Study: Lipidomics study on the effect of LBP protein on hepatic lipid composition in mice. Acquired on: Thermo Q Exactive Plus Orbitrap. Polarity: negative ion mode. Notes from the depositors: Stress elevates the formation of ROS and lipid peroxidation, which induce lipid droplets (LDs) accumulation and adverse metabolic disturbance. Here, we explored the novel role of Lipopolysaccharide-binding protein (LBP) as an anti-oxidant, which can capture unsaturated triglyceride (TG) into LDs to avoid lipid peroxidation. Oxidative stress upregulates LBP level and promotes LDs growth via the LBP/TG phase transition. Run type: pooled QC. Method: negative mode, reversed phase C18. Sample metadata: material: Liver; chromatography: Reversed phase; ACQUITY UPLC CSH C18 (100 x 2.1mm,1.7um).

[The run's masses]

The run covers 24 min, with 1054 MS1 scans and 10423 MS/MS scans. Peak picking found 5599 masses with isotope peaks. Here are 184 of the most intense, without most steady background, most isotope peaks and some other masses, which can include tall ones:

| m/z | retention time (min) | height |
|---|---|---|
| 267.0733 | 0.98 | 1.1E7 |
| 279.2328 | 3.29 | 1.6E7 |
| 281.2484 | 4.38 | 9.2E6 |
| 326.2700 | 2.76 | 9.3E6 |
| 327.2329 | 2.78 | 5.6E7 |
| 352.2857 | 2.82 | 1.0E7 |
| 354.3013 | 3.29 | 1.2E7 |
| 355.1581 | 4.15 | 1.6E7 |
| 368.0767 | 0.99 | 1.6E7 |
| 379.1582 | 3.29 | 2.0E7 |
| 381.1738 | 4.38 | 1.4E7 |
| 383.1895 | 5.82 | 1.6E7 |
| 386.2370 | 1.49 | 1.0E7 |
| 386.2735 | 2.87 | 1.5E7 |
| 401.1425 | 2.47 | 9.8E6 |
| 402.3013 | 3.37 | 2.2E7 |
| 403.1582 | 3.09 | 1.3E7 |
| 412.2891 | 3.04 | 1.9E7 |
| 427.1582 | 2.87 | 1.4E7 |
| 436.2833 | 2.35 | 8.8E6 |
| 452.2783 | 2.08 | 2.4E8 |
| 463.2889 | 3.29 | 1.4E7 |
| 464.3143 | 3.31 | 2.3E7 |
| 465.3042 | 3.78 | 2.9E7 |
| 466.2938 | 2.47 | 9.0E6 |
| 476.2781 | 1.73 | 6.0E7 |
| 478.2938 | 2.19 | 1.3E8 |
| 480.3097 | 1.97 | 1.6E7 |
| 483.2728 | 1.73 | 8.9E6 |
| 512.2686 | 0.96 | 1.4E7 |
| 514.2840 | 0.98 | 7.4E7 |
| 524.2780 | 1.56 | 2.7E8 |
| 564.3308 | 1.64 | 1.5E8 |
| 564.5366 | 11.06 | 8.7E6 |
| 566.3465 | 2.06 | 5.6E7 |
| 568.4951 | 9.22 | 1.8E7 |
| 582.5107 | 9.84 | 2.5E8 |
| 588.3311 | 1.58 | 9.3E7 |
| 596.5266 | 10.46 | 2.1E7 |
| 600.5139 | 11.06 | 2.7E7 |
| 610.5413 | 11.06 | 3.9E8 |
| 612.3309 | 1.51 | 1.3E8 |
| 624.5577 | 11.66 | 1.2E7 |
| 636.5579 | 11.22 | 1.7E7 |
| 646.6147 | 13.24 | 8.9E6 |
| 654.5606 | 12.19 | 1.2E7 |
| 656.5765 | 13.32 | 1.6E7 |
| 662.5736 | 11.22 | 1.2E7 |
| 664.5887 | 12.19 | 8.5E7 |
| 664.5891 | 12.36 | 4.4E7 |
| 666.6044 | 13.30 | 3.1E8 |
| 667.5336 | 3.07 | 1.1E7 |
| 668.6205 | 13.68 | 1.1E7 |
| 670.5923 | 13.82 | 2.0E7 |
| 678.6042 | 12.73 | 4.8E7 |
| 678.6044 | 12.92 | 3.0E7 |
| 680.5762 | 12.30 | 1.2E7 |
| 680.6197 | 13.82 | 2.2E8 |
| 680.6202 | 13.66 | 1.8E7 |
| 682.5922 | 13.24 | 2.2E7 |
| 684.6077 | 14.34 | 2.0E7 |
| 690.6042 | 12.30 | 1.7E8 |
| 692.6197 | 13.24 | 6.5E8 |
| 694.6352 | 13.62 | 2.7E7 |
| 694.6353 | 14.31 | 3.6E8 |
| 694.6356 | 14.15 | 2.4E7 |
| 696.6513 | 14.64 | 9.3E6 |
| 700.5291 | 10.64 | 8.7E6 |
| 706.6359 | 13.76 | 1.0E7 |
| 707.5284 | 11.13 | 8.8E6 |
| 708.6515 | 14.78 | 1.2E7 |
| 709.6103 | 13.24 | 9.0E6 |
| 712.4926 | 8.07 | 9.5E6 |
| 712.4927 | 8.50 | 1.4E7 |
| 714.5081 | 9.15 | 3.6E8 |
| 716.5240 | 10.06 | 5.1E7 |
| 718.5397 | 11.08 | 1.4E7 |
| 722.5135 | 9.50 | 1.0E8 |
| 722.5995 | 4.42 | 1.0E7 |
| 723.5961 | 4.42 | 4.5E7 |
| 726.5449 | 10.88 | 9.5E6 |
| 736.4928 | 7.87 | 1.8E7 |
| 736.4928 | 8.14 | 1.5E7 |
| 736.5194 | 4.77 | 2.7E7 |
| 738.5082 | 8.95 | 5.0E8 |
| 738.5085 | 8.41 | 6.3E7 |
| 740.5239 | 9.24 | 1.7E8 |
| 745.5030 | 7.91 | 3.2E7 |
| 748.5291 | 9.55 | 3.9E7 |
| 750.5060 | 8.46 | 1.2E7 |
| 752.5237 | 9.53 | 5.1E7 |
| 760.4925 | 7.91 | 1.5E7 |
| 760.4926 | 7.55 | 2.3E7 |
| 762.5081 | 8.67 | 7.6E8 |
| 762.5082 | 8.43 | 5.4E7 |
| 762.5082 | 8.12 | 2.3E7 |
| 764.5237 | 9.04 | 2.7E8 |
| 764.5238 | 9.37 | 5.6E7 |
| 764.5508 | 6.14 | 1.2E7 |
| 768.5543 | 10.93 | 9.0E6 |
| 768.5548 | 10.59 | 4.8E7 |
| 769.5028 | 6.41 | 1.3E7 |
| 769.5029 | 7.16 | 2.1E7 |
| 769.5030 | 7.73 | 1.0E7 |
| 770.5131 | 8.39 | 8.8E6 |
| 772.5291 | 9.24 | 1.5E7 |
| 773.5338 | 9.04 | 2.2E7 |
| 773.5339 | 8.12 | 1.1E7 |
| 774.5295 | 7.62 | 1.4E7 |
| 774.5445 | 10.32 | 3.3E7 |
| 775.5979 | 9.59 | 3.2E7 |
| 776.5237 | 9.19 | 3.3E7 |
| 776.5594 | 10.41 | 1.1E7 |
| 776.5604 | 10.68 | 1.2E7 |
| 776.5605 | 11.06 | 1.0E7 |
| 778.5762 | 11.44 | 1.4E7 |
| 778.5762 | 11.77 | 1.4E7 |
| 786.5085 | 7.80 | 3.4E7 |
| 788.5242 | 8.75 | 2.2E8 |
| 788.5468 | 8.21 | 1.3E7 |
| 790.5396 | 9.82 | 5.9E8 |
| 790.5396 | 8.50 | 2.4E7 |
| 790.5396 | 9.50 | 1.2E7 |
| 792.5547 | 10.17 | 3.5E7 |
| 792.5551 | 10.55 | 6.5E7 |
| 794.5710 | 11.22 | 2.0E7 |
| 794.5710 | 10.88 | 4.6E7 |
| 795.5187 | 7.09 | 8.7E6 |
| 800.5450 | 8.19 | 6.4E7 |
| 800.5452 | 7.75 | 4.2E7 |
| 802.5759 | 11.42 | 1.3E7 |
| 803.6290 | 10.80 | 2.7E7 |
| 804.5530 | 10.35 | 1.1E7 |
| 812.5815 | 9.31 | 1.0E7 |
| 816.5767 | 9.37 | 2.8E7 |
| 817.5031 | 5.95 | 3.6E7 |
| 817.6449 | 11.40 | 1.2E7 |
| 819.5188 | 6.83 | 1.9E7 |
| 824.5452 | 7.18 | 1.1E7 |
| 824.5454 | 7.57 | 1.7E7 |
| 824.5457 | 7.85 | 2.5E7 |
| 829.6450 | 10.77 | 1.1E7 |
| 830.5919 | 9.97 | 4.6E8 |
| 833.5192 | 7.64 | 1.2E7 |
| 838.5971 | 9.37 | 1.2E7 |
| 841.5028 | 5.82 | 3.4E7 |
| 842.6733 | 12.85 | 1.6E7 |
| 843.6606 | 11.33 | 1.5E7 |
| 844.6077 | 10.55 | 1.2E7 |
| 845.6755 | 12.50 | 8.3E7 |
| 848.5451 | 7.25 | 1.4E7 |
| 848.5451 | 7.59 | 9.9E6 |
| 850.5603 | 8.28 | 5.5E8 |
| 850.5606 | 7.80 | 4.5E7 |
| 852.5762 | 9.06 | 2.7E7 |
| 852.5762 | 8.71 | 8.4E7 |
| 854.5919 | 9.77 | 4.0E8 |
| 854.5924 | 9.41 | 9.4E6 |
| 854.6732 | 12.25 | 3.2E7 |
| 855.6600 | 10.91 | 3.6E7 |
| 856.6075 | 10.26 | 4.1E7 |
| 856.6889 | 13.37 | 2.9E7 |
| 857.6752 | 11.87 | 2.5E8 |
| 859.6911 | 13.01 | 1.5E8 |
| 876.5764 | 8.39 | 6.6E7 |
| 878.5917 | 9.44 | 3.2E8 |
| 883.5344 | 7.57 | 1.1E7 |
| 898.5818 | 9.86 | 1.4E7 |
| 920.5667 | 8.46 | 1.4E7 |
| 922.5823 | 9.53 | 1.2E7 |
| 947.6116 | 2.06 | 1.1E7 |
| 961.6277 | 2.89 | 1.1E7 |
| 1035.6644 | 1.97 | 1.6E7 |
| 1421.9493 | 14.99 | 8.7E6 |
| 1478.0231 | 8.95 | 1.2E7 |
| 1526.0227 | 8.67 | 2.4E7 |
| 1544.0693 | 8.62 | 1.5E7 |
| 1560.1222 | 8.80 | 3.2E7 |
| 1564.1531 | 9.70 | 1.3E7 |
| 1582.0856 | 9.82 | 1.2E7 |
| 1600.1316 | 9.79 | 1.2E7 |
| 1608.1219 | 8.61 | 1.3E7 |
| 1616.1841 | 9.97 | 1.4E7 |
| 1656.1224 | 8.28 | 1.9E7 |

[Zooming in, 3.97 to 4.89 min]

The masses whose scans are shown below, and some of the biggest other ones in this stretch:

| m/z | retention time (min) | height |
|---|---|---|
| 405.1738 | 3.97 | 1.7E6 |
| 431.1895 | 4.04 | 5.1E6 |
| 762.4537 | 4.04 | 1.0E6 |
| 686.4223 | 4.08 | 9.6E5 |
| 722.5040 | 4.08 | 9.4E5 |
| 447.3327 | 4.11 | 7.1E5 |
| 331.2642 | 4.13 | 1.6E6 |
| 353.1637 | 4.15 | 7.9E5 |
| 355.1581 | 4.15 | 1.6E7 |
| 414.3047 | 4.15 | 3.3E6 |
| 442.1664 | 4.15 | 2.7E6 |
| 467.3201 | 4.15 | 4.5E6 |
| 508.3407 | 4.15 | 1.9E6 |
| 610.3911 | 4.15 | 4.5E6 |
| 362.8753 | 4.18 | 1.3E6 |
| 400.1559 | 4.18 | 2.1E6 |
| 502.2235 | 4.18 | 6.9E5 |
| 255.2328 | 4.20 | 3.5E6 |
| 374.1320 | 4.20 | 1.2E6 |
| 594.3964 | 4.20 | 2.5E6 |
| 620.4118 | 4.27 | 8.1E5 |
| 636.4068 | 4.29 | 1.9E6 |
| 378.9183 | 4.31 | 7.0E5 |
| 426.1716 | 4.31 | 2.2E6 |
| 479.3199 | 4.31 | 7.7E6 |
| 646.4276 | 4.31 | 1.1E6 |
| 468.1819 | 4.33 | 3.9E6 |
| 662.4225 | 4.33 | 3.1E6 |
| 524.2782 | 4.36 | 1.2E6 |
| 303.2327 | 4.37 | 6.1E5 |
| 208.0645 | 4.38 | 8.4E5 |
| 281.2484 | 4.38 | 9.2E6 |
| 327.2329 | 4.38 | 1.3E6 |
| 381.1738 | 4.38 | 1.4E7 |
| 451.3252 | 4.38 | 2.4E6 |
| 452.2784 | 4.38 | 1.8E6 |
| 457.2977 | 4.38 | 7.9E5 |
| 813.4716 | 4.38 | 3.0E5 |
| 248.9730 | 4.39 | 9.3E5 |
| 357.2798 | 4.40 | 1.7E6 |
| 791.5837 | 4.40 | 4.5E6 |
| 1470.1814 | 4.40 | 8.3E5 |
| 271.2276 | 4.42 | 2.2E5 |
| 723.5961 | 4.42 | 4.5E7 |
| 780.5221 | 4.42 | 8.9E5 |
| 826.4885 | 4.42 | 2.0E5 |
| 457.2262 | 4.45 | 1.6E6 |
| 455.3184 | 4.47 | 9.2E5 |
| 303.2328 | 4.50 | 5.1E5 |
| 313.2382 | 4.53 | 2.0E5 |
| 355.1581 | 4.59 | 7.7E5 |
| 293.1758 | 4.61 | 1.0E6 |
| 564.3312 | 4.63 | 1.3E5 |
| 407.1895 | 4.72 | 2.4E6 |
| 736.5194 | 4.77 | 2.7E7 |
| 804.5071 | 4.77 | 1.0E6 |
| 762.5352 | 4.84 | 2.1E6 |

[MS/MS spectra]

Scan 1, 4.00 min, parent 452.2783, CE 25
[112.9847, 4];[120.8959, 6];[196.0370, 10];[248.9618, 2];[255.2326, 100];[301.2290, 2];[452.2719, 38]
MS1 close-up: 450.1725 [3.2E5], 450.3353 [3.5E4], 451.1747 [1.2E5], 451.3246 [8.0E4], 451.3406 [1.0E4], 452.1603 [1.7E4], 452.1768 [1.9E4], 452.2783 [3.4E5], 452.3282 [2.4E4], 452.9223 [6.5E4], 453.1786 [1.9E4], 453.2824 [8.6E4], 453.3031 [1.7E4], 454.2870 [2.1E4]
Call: Level 3: LPE 16:0 | C21H44NO7P | [M-H]-. Branching and the place of the chain on the backbone are not determined.
Assigned peaks: 196.0370: C5H11NO5P- | 255.2326: C16H31O2- (C5H12NO5P lost)

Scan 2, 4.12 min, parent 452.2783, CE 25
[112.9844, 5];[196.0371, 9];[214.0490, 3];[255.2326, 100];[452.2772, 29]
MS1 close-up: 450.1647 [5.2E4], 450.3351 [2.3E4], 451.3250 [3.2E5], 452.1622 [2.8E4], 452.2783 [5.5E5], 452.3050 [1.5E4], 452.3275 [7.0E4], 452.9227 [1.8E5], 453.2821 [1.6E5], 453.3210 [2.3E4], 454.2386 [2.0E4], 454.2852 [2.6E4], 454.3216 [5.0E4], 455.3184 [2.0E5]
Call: Fragments are those of a lysophosphatidylethanolamine. Mass fits LPE 16:0, C21H44NO7P, as [M-H]-. Branching and the place of the chain on the backbone are not determined.
Assigned peaks: 196.0371: C5H11NO5P- | 255.2326: C16H31O2- (C5H12NO5P lost) | 452.2772: precursor

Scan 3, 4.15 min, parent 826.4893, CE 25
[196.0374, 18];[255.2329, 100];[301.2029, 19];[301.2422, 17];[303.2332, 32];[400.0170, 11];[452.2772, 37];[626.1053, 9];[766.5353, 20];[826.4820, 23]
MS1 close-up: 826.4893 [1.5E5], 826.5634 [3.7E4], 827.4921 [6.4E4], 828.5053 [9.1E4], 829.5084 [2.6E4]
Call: The ion is C43H73NO12P-.
Assigned peaks: 196.0374: C5H11NO5P- | 255.2329: C16H31O2- | 303.2332: C20H31O2- | 452.2772: C21H43NO7P- | 826.4820: precursor

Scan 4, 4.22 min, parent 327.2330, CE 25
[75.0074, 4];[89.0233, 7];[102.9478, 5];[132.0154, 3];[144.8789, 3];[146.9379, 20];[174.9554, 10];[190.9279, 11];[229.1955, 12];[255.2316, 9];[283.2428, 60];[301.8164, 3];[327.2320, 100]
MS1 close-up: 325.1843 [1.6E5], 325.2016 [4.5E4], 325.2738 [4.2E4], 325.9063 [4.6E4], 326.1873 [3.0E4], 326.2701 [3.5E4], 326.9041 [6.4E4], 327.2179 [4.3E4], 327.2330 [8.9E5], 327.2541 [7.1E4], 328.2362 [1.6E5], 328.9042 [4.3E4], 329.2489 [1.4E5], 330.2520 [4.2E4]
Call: The ion is C22H31O2-. Class: Fatty Acyls. May be an in-source fragment.
Assigned peaks: 229.1955: C17H25- (C5H6O2 lost) | 283.2428: C21H31- (CO2 lost) | 327.2320: precursor

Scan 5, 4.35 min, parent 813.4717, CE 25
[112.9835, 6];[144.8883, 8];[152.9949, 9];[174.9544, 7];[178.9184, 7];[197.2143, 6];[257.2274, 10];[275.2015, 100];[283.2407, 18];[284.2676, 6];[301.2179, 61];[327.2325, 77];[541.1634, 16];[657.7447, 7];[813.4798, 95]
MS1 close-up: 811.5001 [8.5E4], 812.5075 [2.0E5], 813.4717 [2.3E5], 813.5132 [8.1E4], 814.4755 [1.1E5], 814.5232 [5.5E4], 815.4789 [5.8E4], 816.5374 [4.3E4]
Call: [M-H]- of PG 40:10, C46H71O10P (rule-based lipid annotation).
Assigned peaks: 152.9949: C3H6O5P- | 257.2274: C19H29- | 275.2015: C18H27O2- | 301.2179: C20H29O2- | 327.2325: C22H31O2- | 813.4798: precursor

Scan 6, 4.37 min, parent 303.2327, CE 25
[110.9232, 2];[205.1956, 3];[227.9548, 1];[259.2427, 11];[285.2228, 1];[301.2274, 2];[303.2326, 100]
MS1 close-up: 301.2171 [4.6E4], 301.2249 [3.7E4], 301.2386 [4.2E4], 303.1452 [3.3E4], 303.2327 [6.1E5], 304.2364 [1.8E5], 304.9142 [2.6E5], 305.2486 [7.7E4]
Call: The ion is C20H31O2-. Class: Fatty Acyls. May be an in-source fragment.
Assigned peaks: 205.1956: C15H25- (C5H6O2 lost) | 259.2427: C19H31- (CO2 lost) | 285.2228: C20H29O- (H2O lost)

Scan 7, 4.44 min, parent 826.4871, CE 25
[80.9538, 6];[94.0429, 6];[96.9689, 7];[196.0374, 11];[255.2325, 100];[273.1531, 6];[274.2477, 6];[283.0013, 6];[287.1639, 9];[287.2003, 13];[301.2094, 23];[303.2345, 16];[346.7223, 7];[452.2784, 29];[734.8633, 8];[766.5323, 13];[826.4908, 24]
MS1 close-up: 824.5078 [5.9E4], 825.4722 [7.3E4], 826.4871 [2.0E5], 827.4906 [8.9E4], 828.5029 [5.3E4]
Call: The ion is C43H73NO12P-.
Assigned peaks: 96.9689: H2O4P- | 196.0374: C5H11NO5P- | 255.2325: C16H31O2- | 283.0013: C11H8O7P- | 452.2784: C21H43NO7P- | 826.4908: precursor

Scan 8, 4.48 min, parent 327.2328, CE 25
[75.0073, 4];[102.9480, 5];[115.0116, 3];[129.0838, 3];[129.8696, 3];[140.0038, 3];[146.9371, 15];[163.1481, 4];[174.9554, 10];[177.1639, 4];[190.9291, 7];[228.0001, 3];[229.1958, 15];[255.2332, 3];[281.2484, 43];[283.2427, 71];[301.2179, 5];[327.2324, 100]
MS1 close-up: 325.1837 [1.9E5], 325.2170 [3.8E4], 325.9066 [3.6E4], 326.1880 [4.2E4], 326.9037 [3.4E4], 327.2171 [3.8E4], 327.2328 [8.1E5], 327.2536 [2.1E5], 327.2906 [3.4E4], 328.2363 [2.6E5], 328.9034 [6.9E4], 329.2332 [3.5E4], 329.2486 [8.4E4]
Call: The ion is C22H31O2-. Class: Fatty Acyls. May be an in-source fragment.
Assigned peaks: 177.1639: C13H21- (C9H10O2 lost) | 229.1958: C17H25- (C5H6O2 lost) | 283.2427: C21H31- (CO2 lost) | 301.2179: C20H29O2- (C2H2 lost) | 327.2324: precursor

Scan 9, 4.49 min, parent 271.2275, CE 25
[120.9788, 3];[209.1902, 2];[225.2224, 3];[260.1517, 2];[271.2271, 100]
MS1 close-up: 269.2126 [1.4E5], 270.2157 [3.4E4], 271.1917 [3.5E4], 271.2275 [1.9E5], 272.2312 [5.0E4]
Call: Ion formula probably C16H31O3-.
Assigned peaks: 209.1902: C14H25O- (C2H6O2 lost) | 225.2224: C15H29O- (CH2O2 lost) | 271.2271: precursor

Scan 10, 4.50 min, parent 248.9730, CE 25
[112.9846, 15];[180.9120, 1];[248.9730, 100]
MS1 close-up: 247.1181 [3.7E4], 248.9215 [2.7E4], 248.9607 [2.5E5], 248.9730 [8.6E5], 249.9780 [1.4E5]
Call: Likely inorganic or metal-containing ion. This scan alone may not settle the call.

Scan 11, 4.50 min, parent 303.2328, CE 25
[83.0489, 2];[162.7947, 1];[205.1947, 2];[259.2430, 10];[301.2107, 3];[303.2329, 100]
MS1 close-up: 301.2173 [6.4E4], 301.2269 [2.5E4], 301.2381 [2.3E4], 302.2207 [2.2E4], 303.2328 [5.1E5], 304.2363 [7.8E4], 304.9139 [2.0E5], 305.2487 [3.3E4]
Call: Ion C20H31O2-, likely [M-H]- of C20H32O2; structure open.
Assigned peaks: 259.2430: C19H31- (CO2 lost) | 303.2329: precursor

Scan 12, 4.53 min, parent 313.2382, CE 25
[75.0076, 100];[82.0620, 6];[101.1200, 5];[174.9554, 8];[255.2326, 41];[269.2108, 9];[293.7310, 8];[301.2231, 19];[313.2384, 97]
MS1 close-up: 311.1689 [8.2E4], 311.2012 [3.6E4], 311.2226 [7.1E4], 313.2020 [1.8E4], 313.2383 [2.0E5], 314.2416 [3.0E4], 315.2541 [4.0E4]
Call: Ion C18H33O4-, likely [M-H]- of C18H34O4; structure open.

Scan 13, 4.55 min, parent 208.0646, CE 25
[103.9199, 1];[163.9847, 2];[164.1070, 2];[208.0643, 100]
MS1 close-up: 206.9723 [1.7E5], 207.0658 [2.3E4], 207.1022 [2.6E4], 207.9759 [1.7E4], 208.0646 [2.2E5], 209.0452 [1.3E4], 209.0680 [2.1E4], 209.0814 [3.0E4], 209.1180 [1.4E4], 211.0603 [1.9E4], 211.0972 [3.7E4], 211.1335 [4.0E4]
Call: Ion formula probably C7H14NO4S-. This scan alone may not settle the call.

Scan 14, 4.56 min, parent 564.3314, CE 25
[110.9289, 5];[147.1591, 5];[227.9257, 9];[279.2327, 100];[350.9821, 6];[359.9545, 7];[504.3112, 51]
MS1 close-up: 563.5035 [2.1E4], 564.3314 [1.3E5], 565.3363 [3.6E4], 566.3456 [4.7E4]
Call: Lipid: LPC 18:2 (C26H50NO7P, [M+HCOO]-).
Assigned peaks: 279.2327: C18H31O2-

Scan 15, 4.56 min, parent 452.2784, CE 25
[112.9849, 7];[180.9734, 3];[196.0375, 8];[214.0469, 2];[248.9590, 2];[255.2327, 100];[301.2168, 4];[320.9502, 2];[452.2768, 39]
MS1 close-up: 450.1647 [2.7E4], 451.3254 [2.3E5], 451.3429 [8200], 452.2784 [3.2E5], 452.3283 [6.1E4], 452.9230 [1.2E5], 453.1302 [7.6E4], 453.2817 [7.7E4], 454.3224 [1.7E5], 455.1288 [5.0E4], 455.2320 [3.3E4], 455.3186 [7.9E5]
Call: Fragments are those of a lysophosphatidylethanolamine. Mass fits LPE 16:0, C21H44NO7P, as [M-H]-.
Assigned peaks: 196.0375: C5H11NO5P- | 255.2327: C16H31O2- (C5H12NO5P lost) | 452.2768: precursor

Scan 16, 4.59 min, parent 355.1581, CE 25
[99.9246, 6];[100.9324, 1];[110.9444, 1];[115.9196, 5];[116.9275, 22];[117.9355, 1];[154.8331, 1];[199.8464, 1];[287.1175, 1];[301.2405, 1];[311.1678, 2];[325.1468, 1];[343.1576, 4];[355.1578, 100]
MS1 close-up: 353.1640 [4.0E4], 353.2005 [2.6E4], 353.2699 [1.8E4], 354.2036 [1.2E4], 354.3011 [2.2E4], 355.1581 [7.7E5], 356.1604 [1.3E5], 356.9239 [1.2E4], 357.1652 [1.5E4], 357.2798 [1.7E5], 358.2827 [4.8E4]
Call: Likely iron adduct ion: FeC17H31O4-.

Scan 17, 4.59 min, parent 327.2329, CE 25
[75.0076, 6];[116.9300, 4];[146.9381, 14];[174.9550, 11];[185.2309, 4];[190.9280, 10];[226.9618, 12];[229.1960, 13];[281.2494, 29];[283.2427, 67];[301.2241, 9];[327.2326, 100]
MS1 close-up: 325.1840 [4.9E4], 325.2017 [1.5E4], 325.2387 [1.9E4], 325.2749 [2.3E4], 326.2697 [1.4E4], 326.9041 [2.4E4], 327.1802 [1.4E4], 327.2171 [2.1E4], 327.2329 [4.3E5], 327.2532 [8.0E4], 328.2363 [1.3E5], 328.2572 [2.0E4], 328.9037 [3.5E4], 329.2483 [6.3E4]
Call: The ion is C22H31O2-. May be an in-source fragment.

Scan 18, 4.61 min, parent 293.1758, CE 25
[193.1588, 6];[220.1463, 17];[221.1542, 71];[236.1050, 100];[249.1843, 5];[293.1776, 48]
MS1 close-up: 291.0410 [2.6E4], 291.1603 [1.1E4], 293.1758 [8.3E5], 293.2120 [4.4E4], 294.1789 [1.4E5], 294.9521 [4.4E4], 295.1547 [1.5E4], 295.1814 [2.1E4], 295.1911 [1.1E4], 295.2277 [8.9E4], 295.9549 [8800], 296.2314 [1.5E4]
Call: The ion is C17H25O4-.
Assigned peaks: 193.1588: C13H21O- (C4H4O3 lost) | 220.1463: C14H20O2-• | 221.1542: C14H21O2- (C3H4O2 lost) | 236.1050: C13H16O4-• | 293.1776: precursor

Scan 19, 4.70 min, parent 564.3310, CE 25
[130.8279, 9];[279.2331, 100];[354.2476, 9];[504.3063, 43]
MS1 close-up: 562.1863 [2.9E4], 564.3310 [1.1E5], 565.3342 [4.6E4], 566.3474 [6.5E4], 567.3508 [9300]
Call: Likely the lipid LPC 18:2 (C26H50NO7P, [M+HCOO]-).
Assigned peaks: 279.2331: C18H31O2-

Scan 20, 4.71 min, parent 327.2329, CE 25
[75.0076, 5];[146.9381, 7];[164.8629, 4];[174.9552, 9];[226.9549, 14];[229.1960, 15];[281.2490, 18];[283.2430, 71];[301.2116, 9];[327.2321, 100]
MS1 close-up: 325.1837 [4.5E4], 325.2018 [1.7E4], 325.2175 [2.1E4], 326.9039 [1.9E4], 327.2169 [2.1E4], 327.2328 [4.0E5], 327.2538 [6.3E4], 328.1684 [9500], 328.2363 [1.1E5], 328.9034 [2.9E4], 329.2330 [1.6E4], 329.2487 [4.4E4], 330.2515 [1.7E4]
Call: Likely the lipid FA 22:6 (C22H32O2, [M-H]-).
Assigned peaks: 229.1960: C17H25- (C5H6O2 lost) | 283.2430: C21H31- (CO2 lost) | 327.2321: precursor

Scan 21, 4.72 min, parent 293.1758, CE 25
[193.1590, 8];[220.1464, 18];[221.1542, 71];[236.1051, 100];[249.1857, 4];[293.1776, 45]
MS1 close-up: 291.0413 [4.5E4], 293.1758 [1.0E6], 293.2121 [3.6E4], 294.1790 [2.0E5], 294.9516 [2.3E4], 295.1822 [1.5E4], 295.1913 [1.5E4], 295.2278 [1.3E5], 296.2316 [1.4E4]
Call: The ion is C17H25O4-.
Assigned peaks: 193.1590: C13H21O- (C4H4O3 lost) | 220.1464: C14H20O2-• | 221.1542: C14H21O2- (C3H4O2 lost) | 236.1051: C13H16O4-• | 293.1776: precursor

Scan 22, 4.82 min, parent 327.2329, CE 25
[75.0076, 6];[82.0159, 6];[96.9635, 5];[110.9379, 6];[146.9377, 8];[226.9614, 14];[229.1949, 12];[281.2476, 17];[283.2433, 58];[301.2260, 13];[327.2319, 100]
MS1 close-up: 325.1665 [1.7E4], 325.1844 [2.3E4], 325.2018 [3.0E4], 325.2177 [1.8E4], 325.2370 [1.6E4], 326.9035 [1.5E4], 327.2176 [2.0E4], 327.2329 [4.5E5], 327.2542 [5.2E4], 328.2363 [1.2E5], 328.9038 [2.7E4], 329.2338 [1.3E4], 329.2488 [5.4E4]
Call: The ion is C22H31O2-. May be an in-source fragment.

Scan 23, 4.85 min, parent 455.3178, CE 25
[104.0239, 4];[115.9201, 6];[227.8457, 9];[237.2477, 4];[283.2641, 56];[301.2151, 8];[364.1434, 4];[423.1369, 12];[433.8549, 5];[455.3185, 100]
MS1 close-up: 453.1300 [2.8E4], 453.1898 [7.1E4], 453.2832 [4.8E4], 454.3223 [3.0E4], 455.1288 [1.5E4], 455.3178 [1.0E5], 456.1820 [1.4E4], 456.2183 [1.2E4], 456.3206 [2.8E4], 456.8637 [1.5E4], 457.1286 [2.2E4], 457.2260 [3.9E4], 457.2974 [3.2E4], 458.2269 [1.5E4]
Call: Ranked ion formulas (unconfirmed): C29H43O4- 0.12.

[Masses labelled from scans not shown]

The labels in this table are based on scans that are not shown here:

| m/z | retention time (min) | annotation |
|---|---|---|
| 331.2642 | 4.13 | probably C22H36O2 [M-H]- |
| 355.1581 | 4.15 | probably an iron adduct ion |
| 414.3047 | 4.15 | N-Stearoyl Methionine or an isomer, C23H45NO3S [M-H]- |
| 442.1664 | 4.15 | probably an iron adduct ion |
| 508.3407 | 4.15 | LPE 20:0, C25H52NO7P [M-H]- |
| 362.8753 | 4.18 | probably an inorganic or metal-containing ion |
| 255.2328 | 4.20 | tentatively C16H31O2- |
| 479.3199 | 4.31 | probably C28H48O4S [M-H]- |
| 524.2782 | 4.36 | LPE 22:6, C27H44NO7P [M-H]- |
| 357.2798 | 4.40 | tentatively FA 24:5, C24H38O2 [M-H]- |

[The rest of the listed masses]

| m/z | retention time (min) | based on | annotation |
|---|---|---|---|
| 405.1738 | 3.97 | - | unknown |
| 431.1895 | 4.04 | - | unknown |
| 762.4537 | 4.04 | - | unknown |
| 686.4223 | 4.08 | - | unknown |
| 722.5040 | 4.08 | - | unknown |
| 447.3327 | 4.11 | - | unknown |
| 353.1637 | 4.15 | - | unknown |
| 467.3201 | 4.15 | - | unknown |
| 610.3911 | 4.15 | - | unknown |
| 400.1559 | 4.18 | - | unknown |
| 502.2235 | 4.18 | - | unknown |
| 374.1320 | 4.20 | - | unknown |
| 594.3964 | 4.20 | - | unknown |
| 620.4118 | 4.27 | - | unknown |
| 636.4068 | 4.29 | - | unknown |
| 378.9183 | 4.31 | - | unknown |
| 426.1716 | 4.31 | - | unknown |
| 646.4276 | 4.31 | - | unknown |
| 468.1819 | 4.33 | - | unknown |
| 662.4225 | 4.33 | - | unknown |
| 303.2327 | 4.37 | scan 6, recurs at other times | C20H31O2- (perhaps background, or a peak's tail) |
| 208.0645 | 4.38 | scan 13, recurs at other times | tentatively C7H14NO4S- (perhaps background, or a peak's tail) |
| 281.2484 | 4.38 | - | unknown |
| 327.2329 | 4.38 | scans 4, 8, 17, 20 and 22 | likely FA 22:6, C22H32O2 [M-H]- |
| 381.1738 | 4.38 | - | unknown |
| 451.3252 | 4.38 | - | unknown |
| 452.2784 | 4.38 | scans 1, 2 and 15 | LPE 16:0, C21H44NO7P [M-H]- |
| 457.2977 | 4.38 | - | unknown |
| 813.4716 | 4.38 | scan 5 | PG 40:10 or its isomer BMP, C46H71O10P [M-H]- |
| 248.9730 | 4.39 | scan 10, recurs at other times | probably an inorganic or metal-containing ion (perhaps background, or a peak's tail) |
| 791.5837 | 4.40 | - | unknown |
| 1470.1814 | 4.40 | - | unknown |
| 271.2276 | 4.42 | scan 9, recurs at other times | tentatively C16H31O3- (perhaps background, or a peak's tail) |
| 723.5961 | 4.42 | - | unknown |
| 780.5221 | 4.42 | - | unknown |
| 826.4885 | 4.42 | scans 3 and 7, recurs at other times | C43H73NO12P- (perhaps background, or a peak's tail) |
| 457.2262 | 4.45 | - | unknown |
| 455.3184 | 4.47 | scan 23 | unknown |
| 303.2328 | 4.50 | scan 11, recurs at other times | probably C20H32O2 [M-H]- (perhaps background, or a peak's tail) |
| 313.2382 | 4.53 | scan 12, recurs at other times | probably C18H34O4 [M-H]- (perhaps background, or a peak's tail) |
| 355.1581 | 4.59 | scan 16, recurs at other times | probably an iron adduct ion (perhaps background, or a peak's tail) |
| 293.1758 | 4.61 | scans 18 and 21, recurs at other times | C17H25O4- (perhaps background, or a peak's tail) |
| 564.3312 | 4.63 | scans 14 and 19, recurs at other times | LPC 18:2, C26H50NO7P [M+HCOO]- (perhaps background, or a peak's tail) |
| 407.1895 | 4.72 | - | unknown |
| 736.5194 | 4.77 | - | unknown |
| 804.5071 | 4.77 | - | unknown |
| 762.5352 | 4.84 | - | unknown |